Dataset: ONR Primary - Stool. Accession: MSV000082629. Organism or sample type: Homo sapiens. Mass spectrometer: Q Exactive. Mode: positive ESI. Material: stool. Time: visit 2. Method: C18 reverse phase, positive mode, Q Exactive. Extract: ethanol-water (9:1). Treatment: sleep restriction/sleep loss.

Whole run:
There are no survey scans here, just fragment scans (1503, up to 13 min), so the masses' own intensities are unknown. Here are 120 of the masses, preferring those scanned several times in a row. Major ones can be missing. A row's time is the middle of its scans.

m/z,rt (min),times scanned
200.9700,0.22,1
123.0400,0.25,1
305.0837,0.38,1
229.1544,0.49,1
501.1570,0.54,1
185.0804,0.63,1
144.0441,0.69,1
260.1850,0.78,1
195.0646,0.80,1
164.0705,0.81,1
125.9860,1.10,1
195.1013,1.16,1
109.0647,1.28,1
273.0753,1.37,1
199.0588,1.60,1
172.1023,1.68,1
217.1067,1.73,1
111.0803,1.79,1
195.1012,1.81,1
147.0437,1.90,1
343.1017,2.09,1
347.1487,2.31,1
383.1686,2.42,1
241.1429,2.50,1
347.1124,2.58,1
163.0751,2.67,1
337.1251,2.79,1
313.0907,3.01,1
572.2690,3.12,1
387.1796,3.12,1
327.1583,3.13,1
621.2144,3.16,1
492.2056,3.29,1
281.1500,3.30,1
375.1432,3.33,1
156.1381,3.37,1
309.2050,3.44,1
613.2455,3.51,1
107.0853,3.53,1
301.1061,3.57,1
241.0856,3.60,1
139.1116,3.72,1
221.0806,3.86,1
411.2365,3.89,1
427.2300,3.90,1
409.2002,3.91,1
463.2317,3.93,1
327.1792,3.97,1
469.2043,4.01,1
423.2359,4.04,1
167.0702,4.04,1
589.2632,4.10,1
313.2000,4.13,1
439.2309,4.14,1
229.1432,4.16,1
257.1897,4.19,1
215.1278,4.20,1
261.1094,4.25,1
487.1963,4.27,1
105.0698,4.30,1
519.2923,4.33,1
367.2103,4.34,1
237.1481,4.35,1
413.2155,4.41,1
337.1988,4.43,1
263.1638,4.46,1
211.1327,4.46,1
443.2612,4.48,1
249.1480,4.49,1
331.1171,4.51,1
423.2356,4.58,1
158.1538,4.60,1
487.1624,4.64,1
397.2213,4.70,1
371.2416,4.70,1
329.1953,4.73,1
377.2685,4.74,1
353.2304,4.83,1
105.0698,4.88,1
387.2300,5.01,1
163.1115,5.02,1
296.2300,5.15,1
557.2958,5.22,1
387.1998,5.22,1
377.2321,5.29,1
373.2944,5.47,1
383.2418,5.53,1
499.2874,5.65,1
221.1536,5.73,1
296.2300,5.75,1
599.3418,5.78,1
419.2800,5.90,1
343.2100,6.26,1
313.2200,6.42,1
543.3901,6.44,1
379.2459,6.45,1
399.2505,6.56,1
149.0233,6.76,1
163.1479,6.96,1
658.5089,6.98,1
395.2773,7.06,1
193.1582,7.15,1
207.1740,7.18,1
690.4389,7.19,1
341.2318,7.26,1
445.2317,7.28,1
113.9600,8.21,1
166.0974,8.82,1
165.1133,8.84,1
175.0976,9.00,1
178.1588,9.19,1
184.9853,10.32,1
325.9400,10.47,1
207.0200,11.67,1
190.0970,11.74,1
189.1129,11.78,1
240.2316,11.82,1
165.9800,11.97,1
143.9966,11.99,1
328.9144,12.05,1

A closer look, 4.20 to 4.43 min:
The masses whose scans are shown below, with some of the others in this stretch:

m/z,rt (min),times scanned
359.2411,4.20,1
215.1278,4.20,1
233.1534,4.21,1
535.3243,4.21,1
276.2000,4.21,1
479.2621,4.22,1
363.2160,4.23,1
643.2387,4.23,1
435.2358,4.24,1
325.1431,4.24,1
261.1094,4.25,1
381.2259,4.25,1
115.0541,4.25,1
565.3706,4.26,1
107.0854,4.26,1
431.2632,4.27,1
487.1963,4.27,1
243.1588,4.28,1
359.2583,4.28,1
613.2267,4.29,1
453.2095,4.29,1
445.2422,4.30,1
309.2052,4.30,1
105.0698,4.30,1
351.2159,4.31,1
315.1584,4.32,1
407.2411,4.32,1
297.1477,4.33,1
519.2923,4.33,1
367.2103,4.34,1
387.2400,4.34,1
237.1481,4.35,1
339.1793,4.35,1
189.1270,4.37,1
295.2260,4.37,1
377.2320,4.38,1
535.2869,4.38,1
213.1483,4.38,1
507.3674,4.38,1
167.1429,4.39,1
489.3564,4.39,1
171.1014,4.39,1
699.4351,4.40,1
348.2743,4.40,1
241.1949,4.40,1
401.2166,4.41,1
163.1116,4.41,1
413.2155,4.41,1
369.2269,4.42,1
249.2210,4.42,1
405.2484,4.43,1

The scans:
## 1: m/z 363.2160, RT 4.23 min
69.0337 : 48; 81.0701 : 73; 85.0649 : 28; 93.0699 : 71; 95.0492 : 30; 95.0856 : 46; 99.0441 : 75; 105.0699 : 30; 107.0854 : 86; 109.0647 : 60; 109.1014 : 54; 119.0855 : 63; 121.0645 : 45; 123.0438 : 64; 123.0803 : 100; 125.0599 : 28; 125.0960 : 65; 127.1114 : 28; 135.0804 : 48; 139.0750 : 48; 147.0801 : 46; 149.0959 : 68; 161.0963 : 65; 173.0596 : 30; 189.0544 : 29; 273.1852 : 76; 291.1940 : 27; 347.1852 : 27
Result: The ion is C21H31O5+.
Peak formulas, by exact mass: 347.1852 = C20H27O5+; 273.1852 = C18H25O2+; 189.0544 = C11H9O3+; 173.0596 = C11H9O2+; 161.0963 = C11H13O+; 149.0959 = C10H13O+; 147.0801 = C10H11O+; 139.0750 = C8H11O2+; 135.0804 = C9H11O+; 127.1114 = C8H15O+; 125.0960 = C8H13O+; 125.0599 = C7H9O2+; 123.0803 = C8H11O+; 123.0438 = C7H7O2+; 121.0645 = C8H9O+; 119.0855 = C9H11+; 109.1014 = C8H13+; 109.0647 = C7H9O+; 107.0854 = C8H11+; 105.0699 = C8H9+; 99.0441 = C5H7O2+; 95.0856 = C7H11+; 95.0492 = C6H7O+; 93.0699 = C7H9+; 85.0649 = C5H9O+; 81.0701 = C6H9+; 69.0337 = C4H5O+

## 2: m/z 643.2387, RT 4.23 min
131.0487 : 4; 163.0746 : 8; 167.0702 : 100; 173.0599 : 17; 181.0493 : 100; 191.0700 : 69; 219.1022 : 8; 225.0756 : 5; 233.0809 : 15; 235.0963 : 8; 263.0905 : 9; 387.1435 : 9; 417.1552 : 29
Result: Ion C33H39O13+, likely [M+H]+ of C33H38O13; structure open. Class: Furanoid lignans.
Peak formulas, by exact mass: 417.1552 = C22H25O8+; 387.1435 = C21H23O7+; 263.0905 = C14H15O5+; 235.0963 = C13H15O4+; 233.0809 = C13H13O4+; 225.0756 = C11H13O5+; 219.1022 = C13H15O3+; 191.0700 = C11H11O3+; 181.0493 = C9H9O4+; 173.0599 = C11H9O2+; 167.0702 = C9H11O3+; 163.0746 = C10H11O2+; 131.0487 = C9H7O+

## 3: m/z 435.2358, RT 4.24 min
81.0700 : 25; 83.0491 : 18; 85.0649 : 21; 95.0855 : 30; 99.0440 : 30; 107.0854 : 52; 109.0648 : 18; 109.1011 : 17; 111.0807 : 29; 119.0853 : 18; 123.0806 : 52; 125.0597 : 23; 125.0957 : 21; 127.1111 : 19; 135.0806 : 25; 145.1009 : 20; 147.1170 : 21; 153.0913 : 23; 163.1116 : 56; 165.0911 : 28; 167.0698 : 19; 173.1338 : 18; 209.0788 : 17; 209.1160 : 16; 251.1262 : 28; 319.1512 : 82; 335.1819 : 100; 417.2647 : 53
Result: Low-mass fragments fit 165.0911 C10H13O2+, 163.1116 C11H15O+, 153.0913 C9H13O2+, 147.1170 C11H15+, 145.1009 C11H13+, 135.0806 C9H11O+, 125.0957 C8H13O+, 125.0597 C7H9O2+, 123.0806 C8H11O+, 119.0853 C9H11+, 111.0807 C7H11O+, 109.1011 C8H13+, 109.0648 C7H9O+, 107.0854 C8H11+, 99.0440 C5H7O2+, 95.0855 C7H11+, 85.0649 C5H9O+, 83.0491 C5H7O+, 81.0700 C6H9+.

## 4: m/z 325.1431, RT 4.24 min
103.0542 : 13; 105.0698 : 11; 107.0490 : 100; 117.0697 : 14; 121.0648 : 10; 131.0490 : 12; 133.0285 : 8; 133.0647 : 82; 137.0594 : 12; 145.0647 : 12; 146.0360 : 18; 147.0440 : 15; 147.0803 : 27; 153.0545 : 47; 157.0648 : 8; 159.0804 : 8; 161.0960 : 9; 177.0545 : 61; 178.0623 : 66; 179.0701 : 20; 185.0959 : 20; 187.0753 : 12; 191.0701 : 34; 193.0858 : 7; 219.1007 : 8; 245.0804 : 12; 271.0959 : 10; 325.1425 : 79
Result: The ion is C20H21O4+.
Peak formulas, by exact mass: 325.1425 = C20H21O4+ precursor; 271.0959 = C16H15O4+; 245.0804 = C14H13O4+; 219.1007 = C13H15O3+; 193.0858 = C11H13O3+; 191.0701 = C11H11O3+; 187.0753 = C12H11O2+; 185.0959 = C13H13O+; 179.0701 = C10H11O3+; 178.0623 = C10H10O3+•; 177.0545 = C10H9O3+; 161.0960 = C11H13O+; 159.0804 = C11H11O+; 157.0648 = C11H9O+; 153.0545 = C8H9O3+; 147.0803 = C10H11O+; 147.0440 = C9H7O2+; 146.0360 = C9H6O2+•; 145.0647 = C10H9O+; 137.0594 = C8H9O2+; 133.0647 = C9H9O+; 133.0285 = C8H5O2+; 131.0490 = C9H7O+; 121.0648 = C8H9O+; 117.0697 = C9H9+; 107.0490 = C7H7O+; 105.0698 = C8H9+; 103.0542 = C8H7+

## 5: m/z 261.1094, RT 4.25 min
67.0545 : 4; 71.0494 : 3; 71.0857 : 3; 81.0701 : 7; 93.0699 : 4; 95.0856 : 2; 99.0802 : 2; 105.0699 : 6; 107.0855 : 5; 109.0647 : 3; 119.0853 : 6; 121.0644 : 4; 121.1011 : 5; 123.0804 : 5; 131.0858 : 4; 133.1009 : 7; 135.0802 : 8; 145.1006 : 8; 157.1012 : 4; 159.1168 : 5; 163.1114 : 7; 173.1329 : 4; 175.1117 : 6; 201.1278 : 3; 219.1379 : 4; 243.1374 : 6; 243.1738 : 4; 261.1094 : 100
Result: Ion C13H18NaO4+, likely [M+Na]+ of C13H18O4; structure open.
Peak formulas, by exact mass: 261.1094 = C13H18NaO4+ precursor; 175.1117 = C12H15O+; 163.1114 = C11H15O+; 159.1168 = C12H15+; 157.1012 = C12H13+; 145.1006 = C11H13+; 135.0802 = C9H11O+; 133.1009 = C10H13+; 131.0858 = C10H11+; 123.0804 = C8H11O+; 121.1011 = C9H13+; 121.0644 = C8H9O+; 119.0853 = C9H11+; 109.0647 = C7H9O+; 107.0855 = C8H11+; 105.0699 = C8H9+; 99.0802 = C6H11O+; 95.0856 = C7H11+; 93.0699 = C7H9+; 81.0701 = C6H9+; 71.0857 = C5H11+; 71.0494 = C4H7O+; 67.0545 = C5H7+

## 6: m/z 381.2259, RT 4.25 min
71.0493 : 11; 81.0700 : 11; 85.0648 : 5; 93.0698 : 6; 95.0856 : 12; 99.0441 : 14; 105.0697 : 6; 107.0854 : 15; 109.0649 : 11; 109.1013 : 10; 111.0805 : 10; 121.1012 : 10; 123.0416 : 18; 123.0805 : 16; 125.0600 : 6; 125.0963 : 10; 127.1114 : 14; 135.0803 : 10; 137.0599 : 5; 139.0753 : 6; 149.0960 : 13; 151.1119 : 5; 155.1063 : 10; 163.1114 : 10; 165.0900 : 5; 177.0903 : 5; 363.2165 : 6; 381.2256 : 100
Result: Best ion formula, uncertain: C21H33O6+.
Peak formulas, by exact mass: 381.2256 = C21H33O6+ precursor; 363.2165 = C21H31O5+; 177.0903 = C11H13O2+; 165.0900 = C10H13O2+; 163.1114 = C11H15O+; 155.1063 = C9H15O2+; 151.1119 = C10H15O+; 149.0960 = C10H13O+; 139.0753 = C8H11O2+; 137.0599 = C8H9O2+; 135.0803 = C9H11O+; 127.1114 = C8H15O+; 125.0963 = C8H13O+; 125.0600 = C7H9O2+; 123.0805 = C8H11O+; 121.1012 = C9H13+; 111.0805 = C7H11O+; 109.1013 = C8H13+; 109.0649 = C7H9O+; 107.0854 = C8H11+; 105.0697 = C8H9+; 99.0441 = C5H7O2+; 95.0856 = C7H11+; 93.0698 = C7H9+; 85.0648 = C5H9O+; 81.0700 = C6H9+; 71.0493 = C4H7O+

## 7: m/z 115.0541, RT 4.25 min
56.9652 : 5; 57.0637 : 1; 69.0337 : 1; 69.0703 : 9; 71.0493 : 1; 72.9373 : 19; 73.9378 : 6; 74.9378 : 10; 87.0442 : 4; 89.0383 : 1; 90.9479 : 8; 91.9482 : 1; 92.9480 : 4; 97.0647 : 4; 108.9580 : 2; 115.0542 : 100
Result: Best ion formula, uncertain: C9H7+. Another ion of the same compound would help confirm this.

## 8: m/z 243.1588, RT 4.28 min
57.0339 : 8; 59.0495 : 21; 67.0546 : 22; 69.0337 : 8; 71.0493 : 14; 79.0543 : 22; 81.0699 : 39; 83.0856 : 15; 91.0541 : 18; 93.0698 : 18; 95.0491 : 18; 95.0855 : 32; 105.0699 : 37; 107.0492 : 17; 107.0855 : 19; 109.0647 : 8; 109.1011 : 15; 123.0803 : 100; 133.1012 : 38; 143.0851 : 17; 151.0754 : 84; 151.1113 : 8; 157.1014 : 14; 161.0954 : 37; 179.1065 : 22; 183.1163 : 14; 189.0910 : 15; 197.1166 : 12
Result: The ion is C13H23O4+.
Peak formulas, by exact mass: 197.1166 = C11H17O3+; 179.1065 = C11H15O2+; 161.0954 = C11H13O+; 157.1014 = C12H13+; 151.1113 = C10H15O+; 143.0851 = C11H11+; 133.1012 = C10H13+; 123.0803 = C8H11O+; 109.1011 = C8H13+; 109.0647 = C7H9O+; 107.0855 = C8H11+; 107.0492 = C7H7O+; 105.0699 = C8H9+; 95.0855 = C7H11+; 95.0491 = C6H7O+; 93.0698 = C7H9+; 91.0541 = C7H7+; 83.0856 = C6H11+; 81.0699 = C6H9+; 79.0543 = C6H7+; 71.0493 = C4H7O+; 69.0337 = C4H5O+; 67.0546 = C5H7+; 59.0495 = C3H7O+; 57.0339 = C3H5O+

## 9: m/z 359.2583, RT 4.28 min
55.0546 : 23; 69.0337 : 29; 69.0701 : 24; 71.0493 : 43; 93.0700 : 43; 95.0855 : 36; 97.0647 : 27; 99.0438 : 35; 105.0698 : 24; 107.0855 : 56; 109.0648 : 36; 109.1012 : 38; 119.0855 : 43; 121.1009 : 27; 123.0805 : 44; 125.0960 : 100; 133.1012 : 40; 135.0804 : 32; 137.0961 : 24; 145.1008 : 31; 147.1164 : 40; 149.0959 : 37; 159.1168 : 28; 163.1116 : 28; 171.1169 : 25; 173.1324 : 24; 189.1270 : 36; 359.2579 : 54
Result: Best ion formula, uncertain: C23H35O3+.
Peak formulas, by exact mass: 359.2579 = C23H35O3+ precursor; 189.1270 = C13H17O+; 173.1324 = C13H17+; 171.1169 = C13H15+; 163.1116 = C11H15O+; 159.1168 = C12H15+; 149.0959 = C10H13O+; 147.1164 = C11H15+; 145.1008 = C11H13+; 137.0961 = C9H13O+; 135.0804 = C9H11O+; 133.1012 = C10H13+; 125.0960 = C8H13O+; 123.0805 = C8H11O+; 121.1009 = C9H13+; 119.0855 = C9H11+; 109.1012 = C8H13+; 109.0648 = C7H9O+; 107.0855 = C8H11+; 105.0698 = C8H9+; 99.0438 = C5H7O2+; 97.0647 = C6H9O+; 95.0855 = C7H11+; 93.0700 = C7H9+; 71.0493 = C4H7O+; 69.0701 = C5H9+; 69.0337 = C4H5O+; 55.0546 = C4H7+

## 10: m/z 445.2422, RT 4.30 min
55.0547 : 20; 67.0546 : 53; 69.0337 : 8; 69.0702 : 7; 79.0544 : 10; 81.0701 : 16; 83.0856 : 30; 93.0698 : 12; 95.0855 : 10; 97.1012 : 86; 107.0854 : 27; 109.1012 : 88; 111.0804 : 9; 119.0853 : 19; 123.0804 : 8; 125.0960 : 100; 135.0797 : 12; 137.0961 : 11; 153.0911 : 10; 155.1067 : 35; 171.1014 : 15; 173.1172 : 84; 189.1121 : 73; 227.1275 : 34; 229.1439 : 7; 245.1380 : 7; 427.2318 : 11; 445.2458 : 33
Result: Ion C22H37O9+, likely [M+H]+ of C22H36O9; structure open.
Peak formulas, by exact mass: 445.2458 = C22H37O9+ precursor; 427.2318 = C22H35O8+; 245.1380 = C12H21O5+; 229.1439 = C12H21O4+; 227.1275 = C12H19O4+; 189.1121 = C9H17O4+; 173.1172 = C9H17O3+; 171.1014 = C9H15O3+; 155.1067 = C9H15O2+; 153.0911 = C9H13O2+; 137.0961 = C9H13O+; 135.0797 = C9H11O+; 125.0960 = C8H13O+; 123.0804 = C8H11O+; 119.0853 = C9H11+; 111.0804 = C7H11O+; 109.1012 = C8H13+; 107.0854 = C8H11+; 97.1012 = C7H13+; 95.0855 = C7H11+; 93.0698 = C7H9+; 83.0856 = C6H11+; 81.0701 = C6H9+; 79.0544 = C6H7+; 69.0702 = C5H9+; 69.0337 = C4H5O+; 67.0546 = C5H7+; 55.0547 = C4H7+

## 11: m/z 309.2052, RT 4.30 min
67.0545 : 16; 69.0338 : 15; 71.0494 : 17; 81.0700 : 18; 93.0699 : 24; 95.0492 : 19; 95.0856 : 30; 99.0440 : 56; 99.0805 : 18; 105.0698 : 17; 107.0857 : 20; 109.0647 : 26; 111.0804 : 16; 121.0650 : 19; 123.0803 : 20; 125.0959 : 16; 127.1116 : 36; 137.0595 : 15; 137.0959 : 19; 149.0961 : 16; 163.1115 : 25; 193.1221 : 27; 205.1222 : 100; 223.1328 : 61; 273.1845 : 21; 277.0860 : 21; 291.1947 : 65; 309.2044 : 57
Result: The ion is C18H29O4+.
Peak formulas, by exact mass: 309.2044 = C18H29O4+ precursor; 291.1947 = C18H27O3+; 273.1845 = C18H25O2+; 223.1328 = C13H19O3+; 205.1222 = C13H17O2+; 193.1221 = C12H17O2+; 163.1115 = C11H15O+; 149.0961 = C10H13O+; 137.0959 = C9H13O+; 137.0595 = C8H9O2+; 127.1116 = C8H15O+; 125.0959 = C8H13O+; 123.0803 = C8H11O+; 121.0650 = C8H9O+; 111.0804 = C7H11O+; 109.0647 = C7H9O+; 107.0857 = C8H11+; 105.0698 = C8H9+; 99.0805 = C6H11O+; 99.0440 = C5H7O2+; 95.0856 = C7H11+; 95.0492 = C6H7O+; 93.0699 = C7H9+; 81.0700 = C6H9+; 71.0494 = C4H7O+; 69.0338 = C4H5O+; 67.0545 = C5H7+

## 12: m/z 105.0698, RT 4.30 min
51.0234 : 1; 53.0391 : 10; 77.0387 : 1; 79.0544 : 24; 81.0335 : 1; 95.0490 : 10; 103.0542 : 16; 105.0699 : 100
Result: The ion is C8H9+.
Peak formulas, by exact mass: 105.0699 = C8H9+ precursor; 79.0544 = C6H7+; 77.0387 = C6H5+; 53.0391 = C4H5+; 51.0234 = C4H3+

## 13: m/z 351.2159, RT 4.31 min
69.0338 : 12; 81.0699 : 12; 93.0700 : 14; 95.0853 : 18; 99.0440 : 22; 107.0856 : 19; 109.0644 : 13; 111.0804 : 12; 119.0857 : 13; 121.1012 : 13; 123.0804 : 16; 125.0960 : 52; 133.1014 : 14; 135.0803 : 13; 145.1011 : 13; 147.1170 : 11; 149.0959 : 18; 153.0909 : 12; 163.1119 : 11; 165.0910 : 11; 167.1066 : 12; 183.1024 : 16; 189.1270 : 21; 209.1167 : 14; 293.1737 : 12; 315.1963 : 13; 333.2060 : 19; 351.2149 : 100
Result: The ion is C20H31O5+.
Peak formulas, by exact mass: 351.2149 = C20H31O5+ precursor; 333.2060 = C20H29O4+; 315.1963 = C20H27O3+; 293.1737 = C17H25O4+; 209.1167 = C12H17O3+; 189.1270 = C13H17O+; 183.1024 = C10H15O3+; 167.1066 = C10H15O2+; 165.0910 = C10H13O2+; 163.1119 = C11H15O+; 153.0909 = C9H13O2+; 149.0959 = C10H13O+; 147.1170 = C11H15+; 145.1011 = C11H13+; 135.0803 = C9H11O+; 133.1014 = C10H13+; 125.0960 = C8H13O+; 123.0804 = C8H11O+; 121.1012 = C9H13+; 119.0857 = C9H11+; 111.0804 = C7H11O+; 109.0644 = C7H9O+; 107.0856 = C8H11+; 99.0440 = C5H7O2+; 95.0853 = C7H11+; 93.0700 = C7H9+; 81.0699 = C6H9+; 69.0338 = C4H5O+

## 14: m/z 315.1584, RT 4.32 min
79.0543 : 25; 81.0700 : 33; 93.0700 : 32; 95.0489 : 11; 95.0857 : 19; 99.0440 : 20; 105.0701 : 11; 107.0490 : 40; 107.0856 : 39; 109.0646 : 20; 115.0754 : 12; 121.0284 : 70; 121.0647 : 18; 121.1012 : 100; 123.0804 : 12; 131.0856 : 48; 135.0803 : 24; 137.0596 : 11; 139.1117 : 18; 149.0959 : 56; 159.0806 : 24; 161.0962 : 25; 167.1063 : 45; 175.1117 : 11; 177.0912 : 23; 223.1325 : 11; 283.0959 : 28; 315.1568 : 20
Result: The ion is C19H23O4+.
Peak formulas, by exact mass: 315.1568 = C19H23O4+ precursor; 223.1325 = C13H19O3+; 177.0912 = C11H13O2+; 175.1117 = C12H15O+; 167.1063 = C10H15O2+; 161.0962 = C11H13O+; 159.0806 = C11H11O+; 149.0959 = C10H13O+; 139.1117 = C9H15O+; 137.0596 = C8H9O2+; 135.0803 = C9H11O+; 131.0856 = C10H11+; 123.0804 = C8H11O+; 121.1012 = C9H13+; 121.0647 = C8H9O+; 121.0284 = C7H5O2+; 115.0754 = C6H11O2+; 109.0646 = C7H9O+; 107.0856 = C8H11+; 107.0490 = C7H7O+; 105.0701 = C8H9+; 99.0440 = C5H7O2+; 95.0857 = C7H11+; 95.0489 = C6H7O+; 93.0700 = C7H9+; 81.0700 = C6H9+; 79.0543 = C6H7+

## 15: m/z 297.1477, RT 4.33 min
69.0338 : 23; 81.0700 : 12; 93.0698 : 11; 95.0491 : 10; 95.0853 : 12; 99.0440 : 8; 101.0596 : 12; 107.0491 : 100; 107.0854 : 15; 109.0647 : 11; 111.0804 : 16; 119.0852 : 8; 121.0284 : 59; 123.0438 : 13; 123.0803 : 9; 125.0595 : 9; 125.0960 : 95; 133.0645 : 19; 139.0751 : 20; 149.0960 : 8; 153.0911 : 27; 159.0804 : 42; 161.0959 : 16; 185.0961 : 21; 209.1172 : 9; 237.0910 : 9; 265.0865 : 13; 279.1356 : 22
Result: The ion is C19H21O3+.
Peak formulas, by exact mass: 237.0910 = C16H13O2+; 209.1172 = C12H17O3+; 185.0961 = C13H13O+; 161.0959 = C11H13O+; 159.0804 = C11H11O+; 153.0911 = C9H13O2+; 149.0960 = C10H13O+; 139.0751 = C8H11O2+; 133.0645 = C9H9O+; 125.0960 = C8H13O+; 125.0595 = C7H9O2+; 123.0803 = C8H11O+; 123.0438 = C7H7O2+; 121.0284 = C7H5O2+; 119.0852 = C9H11+; 111.0804 = C7H11O+; 109.0647 = C7H9O+; 107.0854 = C8H11+; 107.0491 = C7H7O+; 101.0596 = C5H9O2+; 99.0440 = C5H7O2+; 95.0853 = C7H11+; 95.0491 = C6H7O+; 93.0698 = C7H9+; 81.0700 = C6H9+; 69.0338 = C4H5O+

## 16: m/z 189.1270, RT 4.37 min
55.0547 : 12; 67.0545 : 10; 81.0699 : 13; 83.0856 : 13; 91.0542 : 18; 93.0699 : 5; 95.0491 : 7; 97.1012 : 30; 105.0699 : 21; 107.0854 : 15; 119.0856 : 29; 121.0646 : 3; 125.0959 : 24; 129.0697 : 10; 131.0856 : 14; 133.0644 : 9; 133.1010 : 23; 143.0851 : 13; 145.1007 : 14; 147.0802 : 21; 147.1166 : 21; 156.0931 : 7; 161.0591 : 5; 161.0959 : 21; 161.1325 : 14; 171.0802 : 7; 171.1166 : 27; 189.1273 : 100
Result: The ion is C13H17O+.
Peak formulas, by exact mass: 189.1273 = C13H17O+ precursor; 171.1166 = C13H15+; 161.1325 = C12H17+; 161.0959 = C11H13O+; 156.0931 = C12H12+•; 147.1166 = C11H15+; 147.0802 = C10H11O+; 145.1007 = C11H13+; 143.0851 = C11H11+; 133.1010 = C10H13+; 133.0644 = C9H9O+; 131.0856 = C10H11+; 129.0697 = C10H9+; 125.0959 = C8H13O+; 121.0646 = C8H9O+; 119.0856 = C9H11+; 107.0854 = C8H11+; 105.0699 = C8H9+; 97.1012 = C7H13+; 95.0491 = C6H7O+; 93.0699 = C7H9+; 91.0542 = C7H7+; 83.0856 = C6H11+; 81.0699 = C6H9+; 67.0545 = C5H7+; 55.0547 = C4H7+

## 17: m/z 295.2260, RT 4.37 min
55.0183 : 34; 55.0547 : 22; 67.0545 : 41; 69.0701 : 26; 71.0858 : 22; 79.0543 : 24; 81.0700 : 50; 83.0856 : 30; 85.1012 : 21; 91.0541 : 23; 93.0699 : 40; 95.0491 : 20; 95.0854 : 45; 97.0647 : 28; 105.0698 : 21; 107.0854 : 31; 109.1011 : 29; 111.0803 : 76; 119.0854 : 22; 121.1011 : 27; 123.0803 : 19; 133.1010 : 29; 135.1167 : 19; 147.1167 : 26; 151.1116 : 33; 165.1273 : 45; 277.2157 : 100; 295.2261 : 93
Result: The ion is C18H31O3+.
Peak formulas, by exact mass: 295.2261 = C18H31O3+ precursor; 277.2157 = C18H29O2+; 165.1273 = C11H17O+; 151.1116 = C10H15O+; 147.1167 = C11H15+; 135.1167 = C10H15+; 133.1010 = C10H13+; 123.0803 = C8H11O+; 121.1011 = C9H13+; 119.0854 = C9H11+; 111.0803 = C7H11O+; 109.1011 = C8H13+; 107.0854 = C8H11+; 105.0698 = C8H9+; 97.0647 = C6H9O+; 95.0854 = C7H11+; 95.0491 = C6H7O+; 93.0699 = C7H9+; 91.0541 = C7H7+; 85.1012 = C6H13+; 83.0856 = C6H11+; 81.0700 = C6H9+; 79.0543 = C6H7+; 71.0858 = C5H11+; 69.0701 = C5H9+; 67.0545 = C5H7+; 55.0547 = C4H7+; 55.0183 = C3H3O+

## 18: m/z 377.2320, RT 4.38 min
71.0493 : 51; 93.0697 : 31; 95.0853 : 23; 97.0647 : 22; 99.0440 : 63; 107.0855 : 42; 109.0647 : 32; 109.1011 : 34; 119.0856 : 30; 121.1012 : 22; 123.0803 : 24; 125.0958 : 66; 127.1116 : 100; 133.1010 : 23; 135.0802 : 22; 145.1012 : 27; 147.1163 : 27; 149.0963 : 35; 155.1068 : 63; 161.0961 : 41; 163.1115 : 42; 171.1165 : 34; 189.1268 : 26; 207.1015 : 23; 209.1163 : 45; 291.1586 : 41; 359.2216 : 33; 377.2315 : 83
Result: Best ion formula, uncertain: C22H33O5+.
Peak formulas, by exact mass: 377.2315 = C22H33O5+ precursor; 359.2216 = C22H31O4+; 291.1586 = C17H23O4+; 209.1163 = C12H17O3+; 207.1015 = C12H15O3+; 189.1268 = C13H17O+; 171.1165 = C13H15+; 163.1115 = C11H15O+; 161.0961 = C11H13O+; 155.1068 = C9H15O2+; 149.0963 = C10H13O+; 147.1163 = C11H15+; 145.1012 = C11H13+; 135.0802 = C9H11O+; 133.1010 = C10H13+; 127.1116 = C8H15O+; 125.0958 = C8H13O+; 123.0803 = C8H11O+; 121.1012 = C9H13+; 119.0856 = C9H11+; 109.1011 = C8H13+; 109.0647 = C7H9O+; 107.0855 = C8H11+; 99.0440 = C5H7O2+; 97.0647 = C6H9O+; 95.0853 = C7H11+; 93.0697 = C7H9+; 71.0493 = C4H7O+

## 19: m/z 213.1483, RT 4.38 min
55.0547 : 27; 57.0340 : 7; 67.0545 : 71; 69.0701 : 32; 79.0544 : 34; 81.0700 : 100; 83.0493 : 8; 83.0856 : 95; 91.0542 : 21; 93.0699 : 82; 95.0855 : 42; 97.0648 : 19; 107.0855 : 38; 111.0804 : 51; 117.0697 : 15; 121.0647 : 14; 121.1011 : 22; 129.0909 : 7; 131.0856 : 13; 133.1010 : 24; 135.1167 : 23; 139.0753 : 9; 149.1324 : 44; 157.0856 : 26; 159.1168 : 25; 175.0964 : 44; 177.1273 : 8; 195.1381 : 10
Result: The ion is C12H21O3+.
Peak formulas, by exact mass: 195.1381 = C12H19O2+; 177.1273 = C12H17O+; 159.1168 = C12H15+; 157.0856 = C8H13O3+; 149.1324 = C11H17+; 139.0753 = C8H11O2+; 135.1167 = C10H15+; 133.1010 = C10H13+; 131.0856 = C10H11+; 129.0909 = C7H13O2+; 121.1011 = C9H13+; 117.0697 = C9H9+; 111.0804 = C7H11O+; 107.0855 = C8H11+; 97.0648 = C6H9O+; 95.0855 = C7H11+; 93.0699 = C7H9+; 91.0542 = C7H7+; 83.0856 = C6H11+; 83.0493 = C5H7O+; 81.0700 = C6H9+; 79.0544 = C6H7+; 69.0701 = C5H9+; 67.0545 = C5H7+; 57.0340 = C3H5O+; 55.0547 = C4H7+

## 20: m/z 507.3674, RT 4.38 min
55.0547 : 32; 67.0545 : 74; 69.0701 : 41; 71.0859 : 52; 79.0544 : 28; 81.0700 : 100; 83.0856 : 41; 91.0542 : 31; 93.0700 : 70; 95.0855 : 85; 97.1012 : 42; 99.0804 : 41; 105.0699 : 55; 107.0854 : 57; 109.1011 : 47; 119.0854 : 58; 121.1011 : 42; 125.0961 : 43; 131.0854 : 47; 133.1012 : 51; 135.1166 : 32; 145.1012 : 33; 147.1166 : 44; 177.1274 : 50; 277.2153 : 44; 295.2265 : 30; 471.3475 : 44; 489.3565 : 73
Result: The ion is C30H51O6+.
Peak formulas, by exact mass: 489.3565 = C30H49O5+; 471.3475 = C30H47O4+; 295.2265 = C18H31O3+; 277.2153 = C18H29O2+; 177.1274 = C12H17O+; 147.1166 = C11H15+; 145.1012 = C11H13+; 135.1166 = C10H15+; 133.1012 = C10H13+; 131.0854 = C10H11+; 125.0961 = C8H13O+; 121.1011 = C9H13+; 119.0854 = C9H11+; 109.1011 = C8H13+; 107.0854 = C8H11+; 105.0699 = C8H9+; 99.0804 = C6H11O+; 97.1012 = C7H13+; 95.0855 = C7H11+; 93.0700 = C7H9+; 91.0542 = C7H7+; 83.0856 = C6H11+; 81.0700 = C6H9+; 79.0544 = C6H7+; 71.0859 = C5H11+; 69.0701 = C5H9+; 67.0545 = C5H7+; 55.0547 = C4H7+

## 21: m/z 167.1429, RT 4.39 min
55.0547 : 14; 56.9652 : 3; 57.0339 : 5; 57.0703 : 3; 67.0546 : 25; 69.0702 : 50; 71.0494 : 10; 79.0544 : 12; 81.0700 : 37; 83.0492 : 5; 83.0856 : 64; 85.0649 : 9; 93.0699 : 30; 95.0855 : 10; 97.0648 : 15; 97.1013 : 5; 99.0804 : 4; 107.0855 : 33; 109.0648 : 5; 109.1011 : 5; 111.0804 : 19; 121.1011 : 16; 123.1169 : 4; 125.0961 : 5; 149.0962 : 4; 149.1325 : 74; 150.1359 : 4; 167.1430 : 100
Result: The ion is C11H19O+.
Peak formulas, by exact mass: 167.1430 = C11H19O+ precursor; 149.1325 = C11H17+; 125.0961 = C8H13O+; 123.1169 = C9H15+; 121.1011 = C9H13+; 111.0804 = C7H11O+; 109.1011 = C8H13+; 109.0648 = C7H9O+; 107.0855 = C8H11+; 99.0804 = C6H11O+; 97.1013 = C7H13+; 97.0648 = C6H9O+; 95.0855 = C7H11+; 93.0699 = C7H9+; 85.0649 = C5H9O+; 83.0856 = C6H11+; 83.0492 = C5H7O+; 81.0700 = C6H9+; 79.0544 = C6H7+; 71.0494 = C4H7O+; 69.0702 = C5H9+; 67.0546 = C5H7+; 57.0703 = C4H9+; 57.0339 = C3H5O+; 55.0547 = C4H7+

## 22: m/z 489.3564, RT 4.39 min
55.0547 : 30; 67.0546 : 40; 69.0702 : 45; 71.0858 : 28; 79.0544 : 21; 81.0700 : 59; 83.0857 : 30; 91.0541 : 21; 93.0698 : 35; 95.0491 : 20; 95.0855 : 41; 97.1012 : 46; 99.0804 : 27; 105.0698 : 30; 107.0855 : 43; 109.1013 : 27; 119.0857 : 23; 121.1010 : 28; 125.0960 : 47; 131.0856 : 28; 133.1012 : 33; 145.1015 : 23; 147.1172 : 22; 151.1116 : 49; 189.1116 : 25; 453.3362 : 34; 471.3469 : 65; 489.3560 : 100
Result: The ion is C30H49O5+.
Peak formulas, by exact mass: 489.3560 = C30H49O5+ precursor; 471.3469 = C30H47O4+; 453.3362 = C30H45O3+; 189.1116 = C9H17O4+; 151.1116 = C10H15O+; 147.1172 = C11H15+; 145.1015 = C11H13+; 133.1012 = C10H13+; 131.0856 = C10H11+; 125.0960 = C8H13O+; 121.1010 = C9H13+; 119.0857 = C9H11+; 109.1013 = C8H13+; 107.0855 = C8H11+; 105.0698 = C8H9+; 99.0804 = C6H11O+; 97.1012 = C7H13+; 95.0855 = C7H11+; 95.0491 = C6H7O+; 93.0698 = C7H9+; 91.0541 = C7H7+; 83.0857 = C6H11+; 81.0700 = C6H9+; 79.0544 = C6H7+; 71.0858 = C5H11+; 69.0702 = C5H9+; 67.0546 = C5H7+; 55.0547 = C4H7+

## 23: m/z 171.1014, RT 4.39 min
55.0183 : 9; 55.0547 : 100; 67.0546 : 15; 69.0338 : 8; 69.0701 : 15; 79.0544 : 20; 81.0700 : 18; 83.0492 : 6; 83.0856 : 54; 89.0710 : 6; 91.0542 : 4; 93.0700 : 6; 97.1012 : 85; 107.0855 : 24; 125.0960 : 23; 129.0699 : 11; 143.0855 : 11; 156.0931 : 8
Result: The ion is C9H15O3+.
Peak formulas, by exact mass: 125.0960 = C8H13O+; 107.0855 = C8H11+; 97.1012 = C7H13+; 93.0700 = C7H9+; 91.0542 = C7H7+; 83.0856 = C6H11+; 83.0492 = C5H7O+; 81.0700 = C6H9+; 79.0544 = C6H7+; 69.0701 = C5H9+; 69.0338 = C4H5O+; 67.0546 = C5H7+; 55.0547 = C4H7+; 55.0183 = C3H3O+

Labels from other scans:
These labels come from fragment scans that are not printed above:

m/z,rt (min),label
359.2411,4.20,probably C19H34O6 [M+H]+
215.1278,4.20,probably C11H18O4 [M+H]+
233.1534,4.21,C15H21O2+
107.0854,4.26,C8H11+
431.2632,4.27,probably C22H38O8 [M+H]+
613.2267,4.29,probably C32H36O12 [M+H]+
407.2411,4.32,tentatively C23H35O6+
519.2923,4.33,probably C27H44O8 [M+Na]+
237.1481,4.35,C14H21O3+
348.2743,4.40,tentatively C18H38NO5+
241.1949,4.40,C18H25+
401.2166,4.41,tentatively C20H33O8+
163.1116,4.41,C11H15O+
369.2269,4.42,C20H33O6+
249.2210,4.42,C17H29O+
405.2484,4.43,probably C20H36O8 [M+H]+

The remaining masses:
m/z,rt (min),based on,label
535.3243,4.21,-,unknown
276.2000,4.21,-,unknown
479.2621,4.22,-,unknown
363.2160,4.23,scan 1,C21H31O5+
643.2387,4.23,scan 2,probably C33H38O13 [M+H]+
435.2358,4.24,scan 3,unknown
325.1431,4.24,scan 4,C20H21O4+
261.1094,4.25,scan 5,probably C13H18O4 [M+Na]+
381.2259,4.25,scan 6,tentatively C21H33O6+
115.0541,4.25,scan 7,tentatively C9H7+
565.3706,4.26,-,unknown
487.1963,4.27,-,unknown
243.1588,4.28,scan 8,C13H23O4+
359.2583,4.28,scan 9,tentatively C23H35O3+
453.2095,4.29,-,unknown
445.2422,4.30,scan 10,probably C22H36O9 [M+H]+
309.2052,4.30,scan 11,C18H29O4+
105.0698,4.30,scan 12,C8H9+
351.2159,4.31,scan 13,"C20H31O5+, in a PEG-type series, so probably a contaminant"
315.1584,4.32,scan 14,C19H23O4+
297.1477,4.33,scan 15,C19H21O3+
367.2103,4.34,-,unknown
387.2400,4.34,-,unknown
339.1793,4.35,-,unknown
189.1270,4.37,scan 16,C13H17O+
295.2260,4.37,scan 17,C18H31O3+
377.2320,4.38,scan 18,tentatively C22H33O5+
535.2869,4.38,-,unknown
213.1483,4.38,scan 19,C12H21O3+
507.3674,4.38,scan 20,C30H51O6+
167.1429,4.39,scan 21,C11H19O+
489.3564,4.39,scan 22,C30H49O5+
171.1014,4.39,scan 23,C9H15O3+
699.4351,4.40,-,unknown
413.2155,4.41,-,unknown